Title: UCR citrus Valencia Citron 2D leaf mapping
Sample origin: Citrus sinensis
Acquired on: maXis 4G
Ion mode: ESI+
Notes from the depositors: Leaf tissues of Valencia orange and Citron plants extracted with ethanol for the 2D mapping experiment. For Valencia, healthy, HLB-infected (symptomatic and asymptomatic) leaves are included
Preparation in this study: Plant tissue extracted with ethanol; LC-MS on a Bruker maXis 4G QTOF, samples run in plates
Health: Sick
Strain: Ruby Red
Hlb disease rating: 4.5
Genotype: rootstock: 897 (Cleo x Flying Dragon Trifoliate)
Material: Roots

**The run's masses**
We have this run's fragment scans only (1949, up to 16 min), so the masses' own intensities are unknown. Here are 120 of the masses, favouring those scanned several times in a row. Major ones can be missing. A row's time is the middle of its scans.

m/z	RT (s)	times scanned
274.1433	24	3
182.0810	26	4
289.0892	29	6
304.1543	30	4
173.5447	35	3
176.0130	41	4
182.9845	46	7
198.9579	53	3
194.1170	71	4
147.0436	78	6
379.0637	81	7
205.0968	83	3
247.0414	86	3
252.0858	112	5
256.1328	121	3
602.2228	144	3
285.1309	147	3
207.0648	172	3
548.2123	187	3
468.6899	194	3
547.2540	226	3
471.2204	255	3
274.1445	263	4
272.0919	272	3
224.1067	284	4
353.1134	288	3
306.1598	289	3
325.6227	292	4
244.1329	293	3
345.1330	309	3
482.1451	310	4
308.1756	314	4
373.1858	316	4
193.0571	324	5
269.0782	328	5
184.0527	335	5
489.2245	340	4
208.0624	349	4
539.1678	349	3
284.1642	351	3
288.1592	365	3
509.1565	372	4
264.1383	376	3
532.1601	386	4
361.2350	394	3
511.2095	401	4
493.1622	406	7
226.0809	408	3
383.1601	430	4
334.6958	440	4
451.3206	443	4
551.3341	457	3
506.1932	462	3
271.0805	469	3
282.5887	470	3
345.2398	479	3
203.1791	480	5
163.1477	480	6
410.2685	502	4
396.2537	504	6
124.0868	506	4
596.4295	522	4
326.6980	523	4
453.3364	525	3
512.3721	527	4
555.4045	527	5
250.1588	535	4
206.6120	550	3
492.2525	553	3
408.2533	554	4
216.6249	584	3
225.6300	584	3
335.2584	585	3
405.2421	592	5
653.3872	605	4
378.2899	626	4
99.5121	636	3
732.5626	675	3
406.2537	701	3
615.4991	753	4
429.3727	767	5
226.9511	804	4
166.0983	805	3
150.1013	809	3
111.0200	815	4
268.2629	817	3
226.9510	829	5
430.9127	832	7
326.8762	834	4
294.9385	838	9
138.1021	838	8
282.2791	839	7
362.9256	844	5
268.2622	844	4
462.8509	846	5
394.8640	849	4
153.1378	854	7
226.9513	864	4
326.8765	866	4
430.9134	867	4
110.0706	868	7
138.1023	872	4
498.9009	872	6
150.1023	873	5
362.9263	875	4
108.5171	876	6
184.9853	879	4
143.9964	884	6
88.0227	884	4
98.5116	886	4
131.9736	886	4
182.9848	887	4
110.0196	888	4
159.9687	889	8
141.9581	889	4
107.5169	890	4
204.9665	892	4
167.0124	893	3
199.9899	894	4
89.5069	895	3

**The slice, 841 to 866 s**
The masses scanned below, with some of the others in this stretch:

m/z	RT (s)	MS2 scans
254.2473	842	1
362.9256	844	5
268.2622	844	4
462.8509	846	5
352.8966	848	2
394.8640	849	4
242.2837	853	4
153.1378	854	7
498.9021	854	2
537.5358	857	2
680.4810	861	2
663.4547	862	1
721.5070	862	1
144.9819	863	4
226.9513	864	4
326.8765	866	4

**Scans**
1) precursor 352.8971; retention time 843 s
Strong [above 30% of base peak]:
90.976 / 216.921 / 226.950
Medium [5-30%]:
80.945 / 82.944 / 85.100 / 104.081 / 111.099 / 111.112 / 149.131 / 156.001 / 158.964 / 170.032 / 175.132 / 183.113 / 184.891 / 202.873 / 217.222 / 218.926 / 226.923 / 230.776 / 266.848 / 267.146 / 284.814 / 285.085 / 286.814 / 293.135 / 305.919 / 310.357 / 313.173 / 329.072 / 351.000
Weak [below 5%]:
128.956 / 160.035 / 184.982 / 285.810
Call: Reads as inorganic or metal-containing ion. A better scan would help confirm this. (p = 0.78)

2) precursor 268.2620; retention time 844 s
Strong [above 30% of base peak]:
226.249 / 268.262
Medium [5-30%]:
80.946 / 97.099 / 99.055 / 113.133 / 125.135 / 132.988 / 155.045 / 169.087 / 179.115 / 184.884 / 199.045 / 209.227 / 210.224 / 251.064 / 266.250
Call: Composition C17H34NO+; not identified further. A better scan would help confirm this.

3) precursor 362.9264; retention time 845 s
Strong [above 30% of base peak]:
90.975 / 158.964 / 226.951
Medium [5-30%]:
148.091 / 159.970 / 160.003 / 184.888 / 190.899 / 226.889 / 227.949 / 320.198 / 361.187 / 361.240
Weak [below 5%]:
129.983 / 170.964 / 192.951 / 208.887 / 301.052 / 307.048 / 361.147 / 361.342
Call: Reads as salt cluster ion. (p = 0.80)

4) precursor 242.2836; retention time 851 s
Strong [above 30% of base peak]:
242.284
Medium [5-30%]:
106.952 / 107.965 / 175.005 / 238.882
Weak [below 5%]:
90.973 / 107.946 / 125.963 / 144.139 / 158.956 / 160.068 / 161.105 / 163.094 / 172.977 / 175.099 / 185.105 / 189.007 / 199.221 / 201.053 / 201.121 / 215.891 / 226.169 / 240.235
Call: Tentative composition C16H36N+.

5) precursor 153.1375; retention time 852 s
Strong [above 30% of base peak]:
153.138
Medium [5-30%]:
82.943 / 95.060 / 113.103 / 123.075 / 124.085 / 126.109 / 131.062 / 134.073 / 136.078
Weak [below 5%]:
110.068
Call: Tentative composition C9H17N2+. A better scan would help confirm this.

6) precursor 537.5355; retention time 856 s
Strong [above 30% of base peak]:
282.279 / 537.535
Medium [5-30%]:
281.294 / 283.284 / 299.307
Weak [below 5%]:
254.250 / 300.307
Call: Tentatively N-[2-(hexadecanoylamino)ethyl]hexadecanamide, CCCCCCCCCCCCCCCC(=O)NCCNC(=O)CCCCCCCCCCCCCCC or a related isomer (C34H68N2O2, [M+H]+). (p = 0.68).
Peak formulas, by exact mass:
  281.294: C18H37N2+
  282.279: C18H36NO+
  299.307: C18H39N2O+
  537.535: precursor

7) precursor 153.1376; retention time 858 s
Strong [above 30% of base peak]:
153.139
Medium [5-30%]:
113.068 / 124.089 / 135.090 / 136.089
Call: Tentative composition C9H17N2+. A better scan would help confirm this.

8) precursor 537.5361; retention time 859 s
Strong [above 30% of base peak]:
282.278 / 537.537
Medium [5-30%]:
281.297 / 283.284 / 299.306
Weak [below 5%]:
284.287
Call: Tentatively N-[2-(hexadecanoylamino)ethyl]hexadecanamide, CCCCCCCCCCCCCCCC(=O)NCCNC(=O)CCCCCCCCCCCCCCC or a related isomer (C34H68N2O2, [M+H]+). (p = 0.68).
Peak formulas, by exact mass:
  281.297: C18H37N2+
  282.278: C18H36NO+
  299.306: C18H39N2O+
  537.537: precursor

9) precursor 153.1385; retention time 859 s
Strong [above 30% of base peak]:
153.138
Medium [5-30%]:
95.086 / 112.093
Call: Tentative composition C9H17N2+. A better scan would help confirm this. (p = 0.69).
Peak formulas, by exact mass:
  95.086: C7H11+ loss of C2H6N2
  153.138: precursor

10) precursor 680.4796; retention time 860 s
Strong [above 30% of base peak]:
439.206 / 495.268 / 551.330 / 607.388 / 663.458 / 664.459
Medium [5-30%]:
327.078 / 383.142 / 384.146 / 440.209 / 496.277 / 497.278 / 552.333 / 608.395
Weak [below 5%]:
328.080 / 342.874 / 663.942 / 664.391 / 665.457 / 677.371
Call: Likely Tris(2,4-di-tert-butylphenyl)phosphate, CC(C)(C)c1ccc(OP(=O)(Oc2ccc(C(C)(C)C)cc2C(C)(C)C)Oc2ccc(C(C)(C)C)cc2C(C)(C)C)c(C(C)(C)C)c1 (C42H63O4P, [M+NH4]+). (p = 0.77).
Chance of each structure for C42H63O4P [M+NH4]+:
  Tris(2,4-di-tert-butylphenyl)phosphate, CC(C)(C)c1ccc(OP(=O)(Oc2ccc(C(C)(C)C)cc2C(C)(C)C)Oc2ccc(C(C)(C)C)cc2C(C)(C)C)c(C(C)(C)C)c1, p=0.77
  something else, p=0.23
Peak formulas, by exact mass:
  383.142: C22H24O4P+
  439.206: C26H32O4P+
  495.268: C30H40O4P+ loss of C12H27N
  551.330: C34H48O4P+ loss of C8H19N
  607.388: C38H56O4P+ loss of C4H11N
  663.458: C42H64O4P+ loss of NH3

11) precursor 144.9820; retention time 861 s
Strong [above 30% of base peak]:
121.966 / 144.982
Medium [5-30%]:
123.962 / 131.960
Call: Reads as inorganic or metal-containing ion. (p = 0.80)

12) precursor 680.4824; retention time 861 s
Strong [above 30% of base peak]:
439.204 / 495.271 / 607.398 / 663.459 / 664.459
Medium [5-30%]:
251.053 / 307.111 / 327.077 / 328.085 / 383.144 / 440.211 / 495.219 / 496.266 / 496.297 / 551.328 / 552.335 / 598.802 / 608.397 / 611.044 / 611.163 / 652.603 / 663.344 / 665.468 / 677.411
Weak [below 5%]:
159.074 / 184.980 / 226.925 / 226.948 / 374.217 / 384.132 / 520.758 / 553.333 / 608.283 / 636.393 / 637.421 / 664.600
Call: Tentative composition C42H67NO4P+.

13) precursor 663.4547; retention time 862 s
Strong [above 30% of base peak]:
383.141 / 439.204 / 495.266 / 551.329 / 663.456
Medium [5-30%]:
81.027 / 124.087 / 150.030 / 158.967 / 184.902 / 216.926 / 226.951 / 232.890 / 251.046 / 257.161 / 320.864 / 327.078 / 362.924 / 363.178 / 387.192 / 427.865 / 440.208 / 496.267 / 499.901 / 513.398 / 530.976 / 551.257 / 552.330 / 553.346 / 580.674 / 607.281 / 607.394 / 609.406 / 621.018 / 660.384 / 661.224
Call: Comes out with scan 10, and the two masses fit one molecule, C42H63O4P, as [M+NH4]+ there and [M+H]+ here. The ion is then C42H64O4P+.
Chance of each structure for C42H63O4P [M+H]+:
  Tris(2,4-di-tert-butylphenyl)phosphate, CC(C)(C)c1ccc(OP(=O)(Oc2ccc(C(C)(C)C)cc2C(C)(C)C)Oc2ccc(C(C)(C)C)cc2C(C)(C)C)c(C(C)(C)C)c1, p=0.21
  something else, p=0.79
Peak formulas, by exact mass:
  251.046: C12H12O4P+
  383.141: C22H24O4P+
  439.204: C26H32O4P+
  495.266: C30H40O4P+ loss of C12H24
  551.329: C34H48O4P+ loss of C8H16
  553.346: C34H50O4P+ loss of C8H14
  607.394: C38H56O4P+ loss of C4H8
  609.406: C38H58O4P+ loss of C4H6
  663.456: precursor

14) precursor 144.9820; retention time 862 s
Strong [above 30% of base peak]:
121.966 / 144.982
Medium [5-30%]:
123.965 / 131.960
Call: Reads as inorganic or metal-containing ion. (p = 0.80)

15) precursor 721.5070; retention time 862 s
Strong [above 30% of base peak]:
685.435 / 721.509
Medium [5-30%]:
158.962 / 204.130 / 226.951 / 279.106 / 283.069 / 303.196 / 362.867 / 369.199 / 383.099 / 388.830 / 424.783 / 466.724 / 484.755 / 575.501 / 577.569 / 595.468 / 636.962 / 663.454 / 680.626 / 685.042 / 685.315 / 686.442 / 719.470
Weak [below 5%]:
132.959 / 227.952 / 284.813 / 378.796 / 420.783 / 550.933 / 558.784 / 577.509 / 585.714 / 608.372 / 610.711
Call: Tentative composition C44H70N2O4P+. Another ion of the same compound would help confirm this. Much of the strong signal is not assigned to this ion.

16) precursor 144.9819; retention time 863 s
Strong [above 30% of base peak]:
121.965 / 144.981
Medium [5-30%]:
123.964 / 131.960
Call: Reads as inorganic or metal-containing ion. (p = 0.80)

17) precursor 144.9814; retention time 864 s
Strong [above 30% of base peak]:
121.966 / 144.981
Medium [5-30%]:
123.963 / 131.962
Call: Reads as inorganic or metal-containing ion. (p = 0.80)

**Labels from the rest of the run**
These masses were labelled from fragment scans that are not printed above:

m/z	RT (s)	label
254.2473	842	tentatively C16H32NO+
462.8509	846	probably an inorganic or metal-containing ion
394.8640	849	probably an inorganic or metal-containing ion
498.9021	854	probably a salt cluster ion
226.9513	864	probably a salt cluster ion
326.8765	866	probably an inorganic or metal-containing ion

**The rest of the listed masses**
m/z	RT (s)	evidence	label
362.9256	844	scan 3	probably a salt cluster ion
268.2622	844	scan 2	probably C17H34NO+
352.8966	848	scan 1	probably an inorganic or metal-containing ion
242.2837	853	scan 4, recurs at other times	tentatively C16H36N+ (perhaps background, or a peak's tail)
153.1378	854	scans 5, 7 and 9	tentatively C9H17N2+
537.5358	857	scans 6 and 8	tentatively N-[2-(hexadecanoylamino)ethyl]hexadecanamide or an isomer, C34H68N2O2 [M+H]+, usually a lab contaminant
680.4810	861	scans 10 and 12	likely Tris(2,4-di-tert-butylphenyl)phosphate, C42H63O4P [M+NH4]+, usually a lab contaminant
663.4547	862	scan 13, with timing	probably [M+H]+ of the molecule that gives 680.4810 (likely Tris(2,4-di-tert-butylphenyl)phosphate), usually a lab contaminant
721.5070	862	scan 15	tentatively C44H70N2O4P+ (the spectrum may be mixed)
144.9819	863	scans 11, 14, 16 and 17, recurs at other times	probably an inorganic or metal-containing ion (perhaps background, or a peak's tail)

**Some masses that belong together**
- At 861 s, 2 masses probably come from one molecule, likely Tris(2,4-di-tert-butylphenyl)phosphate (C42H63O4P), usually a lab contaminant: 680.4810 [M+NH4]+ and 663.4547 [M+H]+.